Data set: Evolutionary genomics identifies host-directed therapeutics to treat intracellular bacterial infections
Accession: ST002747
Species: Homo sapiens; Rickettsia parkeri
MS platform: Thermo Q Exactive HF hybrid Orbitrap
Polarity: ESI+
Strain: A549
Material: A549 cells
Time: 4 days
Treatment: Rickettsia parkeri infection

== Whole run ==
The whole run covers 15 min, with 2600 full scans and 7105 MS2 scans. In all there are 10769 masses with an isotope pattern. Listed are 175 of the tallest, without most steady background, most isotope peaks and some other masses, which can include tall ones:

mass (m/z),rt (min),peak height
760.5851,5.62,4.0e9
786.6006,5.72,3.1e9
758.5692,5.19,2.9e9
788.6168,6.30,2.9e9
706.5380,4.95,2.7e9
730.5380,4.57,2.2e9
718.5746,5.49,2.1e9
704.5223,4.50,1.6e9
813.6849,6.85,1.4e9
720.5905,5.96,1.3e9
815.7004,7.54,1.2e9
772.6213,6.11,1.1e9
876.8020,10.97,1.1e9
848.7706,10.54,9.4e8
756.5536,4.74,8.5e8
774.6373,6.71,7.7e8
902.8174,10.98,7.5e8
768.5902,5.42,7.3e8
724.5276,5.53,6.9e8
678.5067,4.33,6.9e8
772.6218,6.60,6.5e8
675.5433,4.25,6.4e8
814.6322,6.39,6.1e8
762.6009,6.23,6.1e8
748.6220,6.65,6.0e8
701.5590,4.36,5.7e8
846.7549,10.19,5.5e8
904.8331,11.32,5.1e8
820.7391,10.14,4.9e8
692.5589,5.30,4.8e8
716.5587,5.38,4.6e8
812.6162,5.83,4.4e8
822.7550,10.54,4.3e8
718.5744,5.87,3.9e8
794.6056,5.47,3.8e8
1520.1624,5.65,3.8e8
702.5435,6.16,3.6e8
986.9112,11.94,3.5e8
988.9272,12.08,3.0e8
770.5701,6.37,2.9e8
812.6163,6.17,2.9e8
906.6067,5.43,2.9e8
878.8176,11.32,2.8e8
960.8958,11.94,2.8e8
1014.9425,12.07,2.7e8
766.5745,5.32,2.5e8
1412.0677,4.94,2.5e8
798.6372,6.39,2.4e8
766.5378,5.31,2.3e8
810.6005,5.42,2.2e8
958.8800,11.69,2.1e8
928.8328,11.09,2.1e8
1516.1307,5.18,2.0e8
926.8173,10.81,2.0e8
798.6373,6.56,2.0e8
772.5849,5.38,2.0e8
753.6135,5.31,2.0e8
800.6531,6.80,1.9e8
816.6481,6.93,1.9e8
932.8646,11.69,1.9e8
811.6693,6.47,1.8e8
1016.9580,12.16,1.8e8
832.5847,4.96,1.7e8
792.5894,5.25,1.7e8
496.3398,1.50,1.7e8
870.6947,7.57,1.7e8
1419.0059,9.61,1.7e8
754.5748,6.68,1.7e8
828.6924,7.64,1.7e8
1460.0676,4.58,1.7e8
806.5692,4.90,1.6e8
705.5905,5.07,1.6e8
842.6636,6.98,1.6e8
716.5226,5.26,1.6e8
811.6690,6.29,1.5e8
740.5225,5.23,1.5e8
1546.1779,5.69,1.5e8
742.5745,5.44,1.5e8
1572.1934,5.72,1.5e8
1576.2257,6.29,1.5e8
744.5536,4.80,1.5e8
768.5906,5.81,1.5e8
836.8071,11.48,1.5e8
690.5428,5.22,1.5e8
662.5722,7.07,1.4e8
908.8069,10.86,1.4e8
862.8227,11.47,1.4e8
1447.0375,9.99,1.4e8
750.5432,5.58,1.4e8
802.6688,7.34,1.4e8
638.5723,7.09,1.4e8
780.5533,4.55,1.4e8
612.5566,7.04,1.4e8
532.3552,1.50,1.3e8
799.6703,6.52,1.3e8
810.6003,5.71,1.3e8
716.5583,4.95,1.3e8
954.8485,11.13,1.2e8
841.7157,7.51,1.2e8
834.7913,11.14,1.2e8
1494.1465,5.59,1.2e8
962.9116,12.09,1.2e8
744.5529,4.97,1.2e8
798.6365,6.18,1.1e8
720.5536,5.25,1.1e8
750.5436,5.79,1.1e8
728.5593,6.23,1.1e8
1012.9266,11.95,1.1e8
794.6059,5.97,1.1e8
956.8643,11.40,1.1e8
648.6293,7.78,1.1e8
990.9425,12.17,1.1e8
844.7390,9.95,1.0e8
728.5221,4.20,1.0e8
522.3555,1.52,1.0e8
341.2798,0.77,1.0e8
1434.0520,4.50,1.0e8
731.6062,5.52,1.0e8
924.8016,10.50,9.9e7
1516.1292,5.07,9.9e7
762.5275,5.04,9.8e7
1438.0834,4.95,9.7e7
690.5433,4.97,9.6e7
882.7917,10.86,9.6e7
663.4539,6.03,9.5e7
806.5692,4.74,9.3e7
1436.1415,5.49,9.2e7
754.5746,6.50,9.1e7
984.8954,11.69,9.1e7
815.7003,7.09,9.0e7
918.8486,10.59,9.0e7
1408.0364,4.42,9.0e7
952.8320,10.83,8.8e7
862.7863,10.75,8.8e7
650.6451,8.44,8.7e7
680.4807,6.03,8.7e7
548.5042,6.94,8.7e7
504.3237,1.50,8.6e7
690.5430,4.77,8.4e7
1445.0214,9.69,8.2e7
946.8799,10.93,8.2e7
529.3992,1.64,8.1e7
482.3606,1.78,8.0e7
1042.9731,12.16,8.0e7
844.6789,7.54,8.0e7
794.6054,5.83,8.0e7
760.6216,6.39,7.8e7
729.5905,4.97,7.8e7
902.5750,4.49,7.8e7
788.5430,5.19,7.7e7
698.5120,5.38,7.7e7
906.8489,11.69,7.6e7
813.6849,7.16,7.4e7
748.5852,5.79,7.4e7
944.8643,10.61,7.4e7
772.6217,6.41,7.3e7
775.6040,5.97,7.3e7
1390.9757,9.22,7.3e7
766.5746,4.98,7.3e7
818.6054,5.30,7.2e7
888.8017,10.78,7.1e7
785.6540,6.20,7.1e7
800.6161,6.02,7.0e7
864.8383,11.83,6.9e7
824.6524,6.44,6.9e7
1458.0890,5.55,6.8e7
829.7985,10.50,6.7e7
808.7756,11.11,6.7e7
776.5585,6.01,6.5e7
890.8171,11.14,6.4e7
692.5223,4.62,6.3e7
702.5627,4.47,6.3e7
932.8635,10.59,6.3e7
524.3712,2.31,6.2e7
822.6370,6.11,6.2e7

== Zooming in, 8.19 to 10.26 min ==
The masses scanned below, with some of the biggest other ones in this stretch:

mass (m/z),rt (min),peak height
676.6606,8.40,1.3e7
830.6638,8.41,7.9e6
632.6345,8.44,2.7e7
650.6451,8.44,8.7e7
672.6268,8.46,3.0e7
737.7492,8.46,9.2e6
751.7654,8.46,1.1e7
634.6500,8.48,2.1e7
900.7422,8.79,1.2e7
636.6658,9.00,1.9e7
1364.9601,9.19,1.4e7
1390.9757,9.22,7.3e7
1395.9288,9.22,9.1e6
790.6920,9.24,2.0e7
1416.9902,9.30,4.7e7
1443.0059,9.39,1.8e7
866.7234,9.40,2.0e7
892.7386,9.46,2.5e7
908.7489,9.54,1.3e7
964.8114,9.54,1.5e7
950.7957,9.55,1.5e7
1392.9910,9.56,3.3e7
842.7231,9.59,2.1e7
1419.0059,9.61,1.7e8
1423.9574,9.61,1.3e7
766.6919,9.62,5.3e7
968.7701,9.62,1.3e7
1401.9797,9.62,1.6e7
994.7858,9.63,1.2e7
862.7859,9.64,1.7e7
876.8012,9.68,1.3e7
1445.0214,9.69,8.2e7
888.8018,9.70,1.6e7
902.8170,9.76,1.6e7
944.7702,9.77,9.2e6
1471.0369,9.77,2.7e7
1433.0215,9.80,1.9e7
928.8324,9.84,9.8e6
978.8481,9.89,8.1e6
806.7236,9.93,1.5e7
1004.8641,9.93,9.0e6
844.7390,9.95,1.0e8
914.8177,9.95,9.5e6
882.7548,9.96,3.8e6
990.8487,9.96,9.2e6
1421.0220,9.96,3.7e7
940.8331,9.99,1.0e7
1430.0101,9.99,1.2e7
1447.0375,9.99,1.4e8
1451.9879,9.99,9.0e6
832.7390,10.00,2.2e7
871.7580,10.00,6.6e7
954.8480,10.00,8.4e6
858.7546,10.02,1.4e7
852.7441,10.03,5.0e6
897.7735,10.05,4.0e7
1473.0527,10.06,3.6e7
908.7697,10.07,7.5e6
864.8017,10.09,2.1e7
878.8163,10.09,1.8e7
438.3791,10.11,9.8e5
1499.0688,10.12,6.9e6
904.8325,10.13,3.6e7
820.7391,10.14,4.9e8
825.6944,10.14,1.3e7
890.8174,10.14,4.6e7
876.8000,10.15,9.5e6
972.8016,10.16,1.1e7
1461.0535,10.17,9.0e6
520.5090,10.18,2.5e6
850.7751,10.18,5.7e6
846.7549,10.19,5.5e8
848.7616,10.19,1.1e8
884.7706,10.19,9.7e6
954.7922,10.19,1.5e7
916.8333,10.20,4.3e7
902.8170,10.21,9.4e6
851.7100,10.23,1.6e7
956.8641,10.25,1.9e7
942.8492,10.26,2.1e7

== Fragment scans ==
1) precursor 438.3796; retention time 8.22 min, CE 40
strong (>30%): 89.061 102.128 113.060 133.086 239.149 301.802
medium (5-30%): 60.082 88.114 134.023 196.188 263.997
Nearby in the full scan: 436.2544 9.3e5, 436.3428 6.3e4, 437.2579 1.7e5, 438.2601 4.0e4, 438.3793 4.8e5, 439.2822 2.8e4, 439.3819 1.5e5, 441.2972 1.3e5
Ion formula probably C23H52NO6+. Likely class: Organooxygen compounds.
Peak formulas, by exact mass:
  239.149 C10H23O6+
  113.060 C6H9O2+

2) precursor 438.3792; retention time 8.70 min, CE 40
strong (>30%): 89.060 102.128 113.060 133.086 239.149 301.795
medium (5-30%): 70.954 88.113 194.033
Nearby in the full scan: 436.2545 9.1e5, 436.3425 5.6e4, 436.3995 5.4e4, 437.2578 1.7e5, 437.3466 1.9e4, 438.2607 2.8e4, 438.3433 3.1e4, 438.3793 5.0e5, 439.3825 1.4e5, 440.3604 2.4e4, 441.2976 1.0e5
Ion formula probably C23H52NO6+. Likely class: Organooxygen compounds.
Peak formulas, by exact mass:
  113.060 C6H9O2+

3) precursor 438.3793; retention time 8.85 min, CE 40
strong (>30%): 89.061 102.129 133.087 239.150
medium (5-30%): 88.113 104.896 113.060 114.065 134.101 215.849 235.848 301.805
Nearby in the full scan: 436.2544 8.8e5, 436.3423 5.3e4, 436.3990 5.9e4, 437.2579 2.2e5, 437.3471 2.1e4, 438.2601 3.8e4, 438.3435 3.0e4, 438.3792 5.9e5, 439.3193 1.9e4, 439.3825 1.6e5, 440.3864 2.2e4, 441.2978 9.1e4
Ion formula probably C23H52NO6+. Likely class: Organooxygen compounds.
Peak formulas, by exact mass:
  239.150 C10H23O6+
  113.060 C6H9O2+

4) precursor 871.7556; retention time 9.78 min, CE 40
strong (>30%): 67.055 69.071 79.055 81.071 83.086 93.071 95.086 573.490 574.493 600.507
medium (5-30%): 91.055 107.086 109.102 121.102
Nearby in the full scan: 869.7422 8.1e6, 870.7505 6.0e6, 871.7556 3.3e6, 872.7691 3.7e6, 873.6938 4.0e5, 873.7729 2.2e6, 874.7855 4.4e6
Ion formula probably C55H100NO6+.

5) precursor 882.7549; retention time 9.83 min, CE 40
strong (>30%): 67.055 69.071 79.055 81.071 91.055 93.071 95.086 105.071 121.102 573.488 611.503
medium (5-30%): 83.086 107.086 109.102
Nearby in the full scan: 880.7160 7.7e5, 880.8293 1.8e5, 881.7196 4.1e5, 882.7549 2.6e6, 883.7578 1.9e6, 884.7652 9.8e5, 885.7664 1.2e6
Ion formula probably C56H100NO6+.
Peak formulas, by exact mass:
  121.102 C9H13+
  109.102 C8H13+
  107.086 C8H11+
  105.071 C8H9+
  95.086 C7H11+
  93.071 C7H9+
  91.055 C7H7+
  83.086 C6H11+
  81.071 C6H9+
  79.055 C6H7+
  69.071 C5H9+
  67.055 C5H7+

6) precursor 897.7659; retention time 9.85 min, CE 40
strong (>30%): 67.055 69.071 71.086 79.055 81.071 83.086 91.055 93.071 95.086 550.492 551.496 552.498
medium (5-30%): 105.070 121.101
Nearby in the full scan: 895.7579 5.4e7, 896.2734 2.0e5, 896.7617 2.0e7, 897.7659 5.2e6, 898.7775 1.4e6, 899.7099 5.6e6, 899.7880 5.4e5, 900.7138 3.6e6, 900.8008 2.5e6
Ion formula probably C56H101N2O6+. This ion alone may not settle the call.
Peak formulas, by exact mass:
  551.496 C37H63N2O+
  121.101 C9H13+
  105.070 C8H9+
  95.086 C7H11+
  93.071 C7H9+
  91.055 C7H7+
  83.086 C6H11+
  81.071 C6H9+
  79.055 C6H7+
  71.086 C5H11+
  69.071 C5H9+
  67.055 C5H7+

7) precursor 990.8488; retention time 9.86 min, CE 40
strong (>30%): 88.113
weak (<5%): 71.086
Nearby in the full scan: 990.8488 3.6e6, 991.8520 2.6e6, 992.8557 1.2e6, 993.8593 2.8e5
Ion formula probably C64H112NO6+.

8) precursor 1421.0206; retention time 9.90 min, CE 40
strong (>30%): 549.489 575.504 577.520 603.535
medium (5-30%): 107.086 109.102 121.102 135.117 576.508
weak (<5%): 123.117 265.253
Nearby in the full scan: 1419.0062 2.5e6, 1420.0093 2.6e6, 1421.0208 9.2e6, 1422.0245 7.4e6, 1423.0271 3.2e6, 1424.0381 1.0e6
The ion is C77H148NO17P2+. Much of the strong signal is not assigned to this ion.

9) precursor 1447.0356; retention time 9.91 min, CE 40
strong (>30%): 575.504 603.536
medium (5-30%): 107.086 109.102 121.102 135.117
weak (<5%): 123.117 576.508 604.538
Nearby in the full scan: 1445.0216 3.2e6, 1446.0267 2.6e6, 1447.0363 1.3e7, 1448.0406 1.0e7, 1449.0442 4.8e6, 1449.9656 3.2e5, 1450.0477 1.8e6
The ion is C79H150NO17P2+. Much of the strong signal is not assigned to this ion.

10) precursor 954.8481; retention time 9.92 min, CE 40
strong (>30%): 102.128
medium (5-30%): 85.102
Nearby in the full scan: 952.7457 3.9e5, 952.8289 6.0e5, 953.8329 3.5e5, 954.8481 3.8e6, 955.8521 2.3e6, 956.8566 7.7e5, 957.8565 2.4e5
Ion formula probably C61H112NO6+.
Peak formulas, by exact mass:
  85.102 C6H13+

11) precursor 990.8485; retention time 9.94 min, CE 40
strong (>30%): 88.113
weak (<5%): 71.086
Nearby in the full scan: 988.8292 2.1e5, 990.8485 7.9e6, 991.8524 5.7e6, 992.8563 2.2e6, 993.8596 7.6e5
Ion formula probably C64H112NO6+.

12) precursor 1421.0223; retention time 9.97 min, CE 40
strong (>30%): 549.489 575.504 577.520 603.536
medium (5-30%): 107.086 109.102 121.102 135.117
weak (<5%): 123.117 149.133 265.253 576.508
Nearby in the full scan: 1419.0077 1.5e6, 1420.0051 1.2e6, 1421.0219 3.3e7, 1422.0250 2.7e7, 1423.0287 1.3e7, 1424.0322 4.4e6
The ion is C77H148NO17P2+. Much of the strong signal is not assigned to this ion.

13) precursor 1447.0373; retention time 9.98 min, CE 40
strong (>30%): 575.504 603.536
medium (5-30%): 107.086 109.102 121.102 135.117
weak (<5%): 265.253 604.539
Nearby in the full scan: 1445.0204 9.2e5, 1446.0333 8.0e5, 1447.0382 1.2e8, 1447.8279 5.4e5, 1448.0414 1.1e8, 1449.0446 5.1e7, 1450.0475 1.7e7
The ion is C79H150NO17P2+. Much of the strong signal is not assigned to this ion.

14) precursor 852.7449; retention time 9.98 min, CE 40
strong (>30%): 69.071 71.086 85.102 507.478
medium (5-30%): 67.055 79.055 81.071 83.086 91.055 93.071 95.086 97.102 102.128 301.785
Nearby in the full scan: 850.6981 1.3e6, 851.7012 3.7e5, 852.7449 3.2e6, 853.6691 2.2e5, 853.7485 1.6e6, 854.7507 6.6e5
The ion is C55H98NO5+. Likely class: Glycerolipids.
Peak formulas, by exact mass:
  97.102 C7H13+
  95.086 C7H11+
  93.071 C7H9+
  91.055 C7H7+
  85.102 C6H13+
  83.086 C6H11+
  81.071 C6H9+
  79.055 C6H7+
  71.086 C5H11+
  69.071 C5H9+
  67.055 C5H7+

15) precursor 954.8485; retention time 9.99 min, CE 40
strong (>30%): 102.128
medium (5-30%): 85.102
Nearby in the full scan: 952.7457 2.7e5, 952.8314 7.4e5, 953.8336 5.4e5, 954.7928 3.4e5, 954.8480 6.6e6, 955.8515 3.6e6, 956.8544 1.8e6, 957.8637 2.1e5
Ion formula probably C61H112NO6+.
Peak formulas, by exact mass:
  85.102 C6H13+

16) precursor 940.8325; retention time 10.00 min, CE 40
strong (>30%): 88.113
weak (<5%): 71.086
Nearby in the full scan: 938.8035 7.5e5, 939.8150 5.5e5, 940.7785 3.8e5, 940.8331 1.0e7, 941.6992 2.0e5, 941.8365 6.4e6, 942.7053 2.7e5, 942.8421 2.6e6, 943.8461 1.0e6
Ion formula probably C60H110NO6+. Likely class: Glycerolipids.

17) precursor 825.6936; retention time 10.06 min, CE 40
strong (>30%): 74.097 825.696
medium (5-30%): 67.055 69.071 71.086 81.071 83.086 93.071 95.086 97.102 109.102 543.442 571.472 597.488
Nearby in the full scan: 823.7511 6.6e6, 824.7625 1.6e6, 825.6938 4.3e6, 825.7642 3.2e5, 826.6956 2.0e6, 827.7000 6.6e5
The ion is C51H94NaO6+. Likely class: Glycerolipids.
Peak formulas, by exact mass:
  825.696 precursor
  597.488 C37H66NaO4+
  571.472 C35H64NaO4+
  543.442 C33H60NaO4+
  109.102 C8H13+
  97.102 C7H13+
  95.086 C7H11+
  93.071 C7H9+
  83.086 C6H11+
  81.071 C6H9+
  71.086 C5H11+
  69.071 C5H9+
  67.055 C5H7+

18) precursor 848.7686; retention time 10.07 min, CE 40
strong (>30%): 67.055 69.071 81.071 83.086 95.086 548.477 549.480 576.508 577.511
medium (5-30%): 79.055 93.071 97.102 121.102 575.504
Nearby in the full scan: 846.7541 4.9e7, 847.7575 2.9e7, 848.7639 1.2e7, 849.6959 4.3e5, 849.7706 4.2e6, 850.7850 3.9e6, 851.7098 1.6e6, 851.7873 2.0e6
By mass alone: 121.102 C9H13+, 97.102 C7H13+, 95.086 C7H11+, 93.071 C7H9+, 83.086 C6H11+, 81.071 C6H9+, 79.055 C6H7+, 69.071 C5H9+, 67.055 C5H7+. Formula: undetermined. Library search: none.

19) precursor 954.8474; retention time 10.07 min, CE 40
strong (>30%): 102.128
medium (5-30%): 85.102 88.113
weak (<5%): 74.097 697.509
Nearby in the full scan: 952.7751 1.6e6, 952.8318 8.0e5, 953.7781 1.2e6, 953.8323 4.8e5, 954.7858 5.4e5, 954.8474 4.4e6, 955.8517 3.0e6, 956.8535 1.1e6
Ion formula probably C61H112NO6+.
Peak formulas, by exact mass:
  85.102 C6H13+

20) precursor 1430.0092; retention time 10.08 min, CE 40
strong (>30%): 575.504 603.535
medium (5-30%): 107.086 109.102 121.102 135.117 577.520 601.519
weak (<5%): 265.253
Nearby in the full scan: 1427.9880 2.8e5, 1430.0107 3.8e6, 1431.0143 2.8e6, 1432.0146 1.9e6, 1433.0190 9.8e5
Appears at about the same time as scan 9, and together they fit one molecule, C79H146O17P2, as [M+NH4]+ there and [M+H]+ here. The ion is then C79H147O17P2+.

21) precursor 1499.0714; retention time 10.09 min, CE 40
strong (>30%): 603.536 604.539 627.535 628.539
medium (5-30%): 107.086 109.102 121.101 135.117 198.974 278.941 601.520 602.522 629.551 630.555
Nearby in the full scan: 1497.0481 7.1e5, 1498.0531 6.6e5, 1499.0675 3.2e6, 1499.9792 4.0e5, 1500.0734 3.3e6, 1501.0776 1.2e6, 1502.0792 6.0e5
The ion is C83H154NO17P2+. Much of the strong signal is not assigned to this ion.

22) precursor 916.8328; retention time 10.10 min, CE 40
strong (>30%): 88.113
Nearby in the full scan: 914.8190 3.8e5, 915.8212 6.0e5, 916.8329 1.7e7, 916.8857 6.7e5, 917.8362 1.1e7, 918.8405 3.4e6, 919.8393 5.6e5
Ion formula probably C58H110NO6+.

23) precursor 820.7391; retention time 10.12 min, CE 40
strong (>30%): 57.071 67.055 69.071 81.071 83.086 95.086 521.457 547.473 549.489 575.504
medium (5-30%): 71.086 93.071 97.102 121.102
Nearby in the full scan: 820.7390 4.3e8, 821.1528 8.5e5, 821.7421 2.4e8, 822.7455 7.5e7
triacylglycerol; TG 48:2; C51H94O6; [M+NH4]+. Only the total of carbons and double bonds is known.
Peak formulas, by exact mass:
  121.102 C9H13+
  97.102 C7H13+
  95.086 C7H11+
  93.071 C7H9+
  83.086 C6H11+
  81.071 C6H9+
  71.086 C5H11+
  69.071 C5H9+
  67.055 C5H7+
  57.071 C4H9+

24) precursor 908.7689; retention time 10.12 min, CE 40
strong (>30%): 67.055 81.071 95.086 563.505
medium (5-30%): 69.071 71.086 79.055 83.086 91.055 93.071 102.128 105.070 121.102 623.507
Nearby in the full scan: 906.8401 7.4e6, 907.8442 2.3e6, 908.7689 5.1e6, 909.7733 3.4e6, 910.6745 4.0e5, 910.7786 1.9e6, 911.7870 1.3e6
The ion is C58H102NO6+. Likely class: Glycerolipids.
Peak formulas, by exact mass:
  623.507 C41H67O4+
  121.102 C9H13+
  105.070 C8H9+
  95.086 C7H11+
  93.071 C7H9+
  91.055 C7H7+
  83.086 C6H11+
  81.071 C6H9+
  79.055 C6H7+
  71.086 C5H11+
  69.071 C5H9+
  67.055 C5H7+

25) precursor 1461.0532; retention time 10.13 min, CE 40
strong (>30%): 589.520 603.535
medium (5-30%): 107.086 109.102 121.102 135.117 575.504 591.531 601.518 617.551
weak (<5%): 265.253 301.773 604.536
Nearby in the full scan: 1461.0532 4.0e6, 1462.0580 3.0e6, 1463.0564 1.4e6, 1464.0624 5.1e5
By mass alone: 135.117 C10H15+, 121.102 C9H13+, 109.102 C8H13+, 107.086 C8H11+. Formula: undetermined. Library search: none.

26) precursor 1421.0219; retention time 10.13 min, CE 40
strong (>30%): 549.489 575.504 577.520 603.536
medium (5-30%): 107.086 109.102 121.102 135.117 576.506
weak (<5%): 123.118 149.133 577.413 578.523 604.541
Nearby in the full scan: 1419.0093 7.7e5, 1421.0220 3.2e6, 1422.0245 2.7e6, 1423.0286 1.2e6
The ion is C77H148NO17P2+. Much of the strong signal is not assigned to this ion.

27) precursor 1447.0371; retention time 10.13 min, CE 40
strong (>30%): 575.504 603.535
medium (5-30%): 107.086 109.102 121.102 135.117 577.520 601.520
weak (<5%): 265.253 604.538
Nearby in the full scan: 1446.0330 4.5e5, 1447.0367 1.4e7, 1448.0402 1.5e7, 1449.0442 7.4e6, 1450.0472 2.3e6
The ion is C79H150NO17P2+. Much of the strong signal is not assigned to this ion.

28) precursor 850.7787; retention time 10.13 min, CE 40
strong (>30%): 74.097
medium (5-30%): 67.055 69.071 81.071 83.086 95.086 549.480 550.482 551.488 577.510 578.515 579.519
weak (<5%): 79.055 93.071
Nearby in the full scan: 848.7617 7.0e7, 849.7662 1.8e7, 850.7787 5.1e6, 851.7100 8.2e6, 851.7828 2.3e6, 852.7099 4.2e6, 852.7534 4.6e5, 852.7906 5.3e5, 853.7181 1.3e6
By mass alone: 95.086 C7H11+, 83.086 C6H11+, 81.071 C6H9+, 74.097 C4H12N+, 69.071 C5H9+, 67.055 C5H7+. Formula: undetermined. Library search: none.

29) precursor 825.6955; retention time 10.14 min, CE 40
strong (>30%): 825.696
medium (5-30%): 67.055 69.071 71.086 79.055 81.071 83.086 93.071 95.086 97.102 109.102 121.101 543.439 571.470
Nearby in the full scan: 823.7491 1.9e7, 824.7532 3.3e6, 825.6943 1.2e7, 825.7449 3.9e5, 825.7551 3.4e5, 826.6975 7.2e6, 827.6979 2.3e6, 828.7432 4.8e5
Appears at about the same time as scan 23, and together they fit one molecule, C51H94O6, as [M+NH4]+ there and [M+Na]+ here. So this ion is probably C51H94NaO6+.
Peak formulas, by exact mass:
  825.696 precursor
  121.101 C9H13+
  109.102 C8H13+
  97.102 C7H13+
  95.086 C7H11+
  93.071 C7H9+
  83.086 C6H11+
  81.071 C6H9+
  79.055 C6H7+
  71.086 C5H11+
  69.071 C5H9+
  67.055 C5H7+

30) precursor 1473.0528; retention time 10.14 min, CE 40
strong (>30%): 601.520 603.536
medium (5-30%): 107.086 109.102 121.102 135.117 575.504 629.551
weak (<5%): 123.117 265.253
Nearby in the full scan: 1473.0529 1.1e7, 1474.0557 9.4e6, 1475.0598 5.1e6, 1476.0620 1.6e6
The ion is C81H152NO17P2+. Much of the strong signal is not assigned to this ion.

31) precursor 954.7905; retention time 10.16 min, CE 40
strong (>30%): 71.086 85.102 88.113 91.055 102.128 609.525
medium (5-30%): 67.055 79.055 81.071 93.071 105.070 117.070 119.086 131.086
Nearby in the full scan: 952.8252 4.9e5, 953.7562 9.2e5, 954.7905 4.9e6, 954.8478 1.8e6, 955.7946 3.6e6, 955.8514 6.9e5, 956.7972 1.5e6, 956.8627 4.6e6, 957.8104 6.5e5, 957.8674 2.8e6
Ion formula probably C58H109KNO6+. This ion alone may not settle the call.
Peak formulas, by exact mass:
  609.525 C36H74KO4+
  131.086 C10H11+
  119.086 C9H11+
  117.070 C9H9+
  105.070 C8H9+
  102.128 C6H16N+
  93.071 C7H9+
  91.055 C7H7+
  88.113 C5H14N+
  85.102 C6H13+
  81.071 C6H9+
  79.055 C6H7+
  71.086 C5H11+
  67.055 C5H7+

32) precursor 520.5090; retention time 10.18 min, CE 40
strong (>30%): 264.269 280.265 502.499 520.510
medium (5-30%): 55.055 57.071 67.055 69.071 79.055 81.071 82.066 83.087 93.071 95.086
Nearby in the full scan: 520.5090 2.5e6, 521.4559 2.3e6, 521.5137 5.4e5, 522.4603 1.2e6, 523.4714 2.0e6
The ion is C34H66NO2+.
Peak formulas, by exact mass:
  520.510 precursor
  280.265 C18H34NO+
  95.086 C7H11+
  93.071 C7H9+
  83.087 C6H11+
  82.066 C5H8N+
  81.071 C6H9+
  79.055 C6H7+
  69.071 C5H9+
  67.055 C5H7+
  57.071 C4H9+
  55.055 C4H7+

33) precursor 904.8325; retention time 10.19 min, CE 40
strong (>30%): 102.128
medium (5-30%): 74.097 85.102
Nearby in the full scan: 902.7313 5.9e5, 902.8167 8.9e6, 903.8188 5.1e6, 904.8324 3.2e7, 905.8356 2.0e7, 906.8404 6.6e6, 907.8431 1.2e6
Ion formula probably C57H110NO6+.
Peak formulas, by exact mass:
  85.102 C6H13+

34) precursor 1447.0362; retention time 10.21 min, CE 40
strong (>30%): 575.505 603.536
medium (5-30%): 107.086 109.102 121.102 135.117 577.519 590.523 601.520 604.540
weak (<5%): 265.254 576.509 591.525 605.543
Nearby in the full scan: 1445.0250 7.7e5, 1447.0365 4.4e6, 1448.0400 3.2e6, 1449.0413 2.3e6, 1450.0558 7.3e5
The ion is C79H150NO17P2+. Much of the strong signal is not assigned to this ion.

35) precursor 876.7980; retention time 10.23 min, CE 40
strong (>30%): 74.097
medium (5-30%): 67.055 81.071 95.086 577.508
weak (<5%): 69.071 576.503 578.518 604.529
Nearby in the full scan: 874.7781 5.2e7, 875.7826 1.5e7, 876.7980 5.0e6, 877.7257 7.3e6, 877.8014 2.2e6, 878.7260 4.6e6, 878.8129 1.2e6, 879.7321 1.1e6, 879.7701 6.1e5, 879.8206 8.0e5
Ion formula probably C55H106NO6+. A better scan would help confirm this.
Peak formulas, by exact mass:
  95.086 C7H11+
  81.071 C6H9+
  69.071 C5H9+
  67.055 C5H7+

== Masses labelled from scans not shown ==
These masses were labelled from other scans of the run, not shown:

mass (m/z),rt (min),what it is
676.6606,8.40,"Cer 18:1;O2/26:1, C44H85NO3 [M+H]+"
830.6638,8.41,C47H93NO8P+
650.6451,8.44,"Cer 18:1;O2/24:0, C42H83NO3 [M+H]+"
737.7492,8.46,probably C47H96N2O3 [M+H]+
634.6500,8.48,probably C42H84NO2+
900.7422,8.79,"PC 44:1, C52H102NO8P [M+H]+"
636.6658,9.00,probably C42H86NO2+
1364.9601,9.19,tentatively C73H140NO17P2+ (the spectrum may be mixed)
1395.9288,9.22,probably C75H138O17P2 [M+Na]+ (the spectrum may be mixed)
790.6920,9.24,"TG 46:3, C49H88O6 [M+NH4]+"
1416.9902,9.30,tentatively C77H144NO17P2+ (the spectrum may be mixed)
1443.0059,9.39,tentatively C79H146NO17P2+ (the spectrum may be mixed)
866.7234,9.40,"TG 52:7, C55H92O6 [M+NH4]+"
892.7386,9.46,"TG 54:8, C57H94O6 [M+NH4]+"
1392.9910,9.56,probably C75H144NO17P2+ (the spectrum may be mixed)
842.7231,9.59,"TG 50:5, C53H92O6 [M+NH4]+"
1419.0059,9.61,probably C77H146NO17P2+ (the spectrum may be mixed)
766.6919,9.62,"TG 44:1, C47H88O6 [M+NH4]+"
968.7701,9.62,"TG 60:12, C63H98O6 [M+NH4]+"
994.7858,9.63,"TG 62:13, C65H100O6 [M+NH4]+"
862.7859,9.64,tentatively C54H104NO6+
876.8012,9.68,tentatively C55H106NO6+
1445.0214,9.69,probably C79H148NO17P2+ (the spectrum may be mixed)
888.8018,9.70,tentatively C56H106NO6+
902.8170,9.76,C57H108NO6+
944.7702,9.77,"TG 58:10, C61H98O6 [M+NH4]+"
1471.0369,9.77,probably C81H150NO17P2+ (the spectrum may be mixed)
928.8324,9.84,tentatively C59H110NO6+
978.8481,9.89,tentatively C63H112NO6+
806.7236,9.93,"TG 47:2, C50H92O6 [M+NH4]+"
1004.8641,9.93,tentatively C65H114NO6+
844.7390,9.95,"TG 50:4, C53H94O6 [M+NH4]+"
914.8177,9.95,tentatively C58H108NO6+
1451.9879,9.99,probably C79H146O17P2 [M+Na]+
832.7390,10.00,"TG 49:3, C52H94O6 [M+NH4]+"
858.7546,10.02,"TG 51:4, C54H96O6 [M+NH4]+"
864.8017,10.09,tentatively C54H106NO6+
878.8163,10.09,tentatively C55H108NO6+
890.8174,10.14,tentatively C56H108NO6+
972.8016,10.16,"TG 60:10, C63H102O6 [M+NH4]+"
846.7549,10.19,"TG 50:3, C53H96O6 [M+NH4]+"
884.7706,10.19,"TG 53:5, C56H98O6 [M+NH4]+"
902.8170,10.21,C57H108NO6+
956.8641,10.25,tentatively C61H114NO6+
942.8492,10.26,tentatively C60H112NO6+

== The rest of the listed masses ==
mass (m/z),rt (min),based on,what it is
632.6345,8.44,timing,probably [M+H-H2O]+ of the molecule that gives 650.6451 (Cer 18:1;O2/24:0)
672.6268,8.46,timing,probably [M+Na]+ of the molecule that gives 650.6451 (Cer 18:1;O2/24:0)
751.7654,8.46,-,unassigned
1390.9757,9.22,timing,probably [M+NH4]+ of the molecule that gives 1395.9288 (C75H138O17P2)
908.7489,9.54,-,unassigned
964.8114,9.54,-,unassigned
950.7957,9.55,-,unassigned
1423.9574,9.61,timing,probably [M+Na]+ of the molecule that gives 1419.0059 (C77H142O17P2)
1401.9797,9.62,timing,probably [M+H]+ of the molecule that gives 1419.0059 (C77H142O17P2)
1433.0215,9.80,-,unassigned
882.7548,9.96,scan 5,tentatively C56H100NO6+
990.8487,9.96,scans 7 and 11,tentatively C64H112NO6+
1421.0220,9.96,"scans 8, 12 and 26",probably C77H148NO17P2+ (the spectrum may be mixed)
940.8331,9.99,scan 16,tentatively C60H110NO6+
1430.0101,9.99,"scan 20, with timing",probably [M+H]+ of the molecule that gives 1451.9879 (C79H146O17P2)
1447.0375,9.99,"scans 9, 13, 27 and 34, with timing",probably [M+NH4]+ of the molecule that gives 1451.9879 (C79H146O17P2)
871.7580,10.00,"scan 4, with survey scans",probably an isotope peak of 870.7546
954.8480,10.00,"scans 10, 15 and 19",tentatively C61H112NO6+
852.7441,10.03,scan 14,C55H98NO5+
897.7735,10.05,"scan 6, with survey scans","probably an isotope peak of 896.7704, and not the ion that its scan alone suggests"
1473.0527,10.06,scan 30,probably C81H152NO17P2+ (the spectrum may be mixed)
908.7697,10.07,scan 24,C58H102NO6+
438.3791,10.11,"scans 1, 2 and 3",tentatively C23H52NO6+
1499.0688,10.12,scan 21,probably C83H154NO17P2+ (the spectrum may be mixed)
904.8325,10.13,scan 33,tentatively C57H110NO6+
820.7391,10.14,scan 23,"TG 48:2, C51H94O6 [M+NH4]+"
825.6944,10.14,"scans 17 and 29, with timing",probably [M+Na]+ of the molecule that gives 820.7391 (TG 48:2)
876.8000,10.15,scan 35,tentatively C55H106NO6+
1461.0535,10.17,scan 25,unassigned
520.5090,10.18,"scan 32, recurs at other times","C34H66NO2+ (perhaps background, or a peak's tail)"
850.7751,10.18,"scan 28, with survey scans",probably an isotope peak of 846.7549
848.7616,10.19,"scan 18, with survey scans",probably an isotope peak of 846.7549
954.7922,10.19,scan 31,tentatively C58H109KNO6+
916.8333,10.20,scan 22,tentatively C58H110NO6+
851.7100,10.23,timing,probably [M+Na]+ of the molecule that gives 846.7549 (TG 50:3)

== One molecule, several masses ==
- At 8.44 min, 3 masses probably come from one molecule, Cer 18:1;O2/24:0 (C42H83NO3): 650.6451 [M+H]+, 672.6268 [M+Na]+ and 632.6345 [M+H-H2O]+.
- At 9.22 min, 2 masses probably come from one molecule, C75H138O17P2: 1395.9288 [M+Na]+ and 1390.9757 [M+NH4]+.
- At 9.61 min, 3 masses probably come from one molecule, C77H142O17P2: 1419.0059 [M+NH4]+, 1401.9797 [M+H]+ and 1423.9574 [M+Na]+.
- At 9.99 min, 3 masses probably come from one molecule, C79H146O17P2: 1451.9879 [M+Na]+, 1430.0101 [M+H]+ and 1447.0375 [M+NH4]+.
- At 10.14 min, 2 masses probably come from one molecule, TG 48:2 (C51H94O6): 820.7391 [M+NH4]+ and 825.6944 [M+Na]+.
- At 10.19 min, 2 masses probably come from one molecule, TG 50:3 (C53H96O6): 846.7549 [M+NH4]+ and 851.7100 [M+Na]+.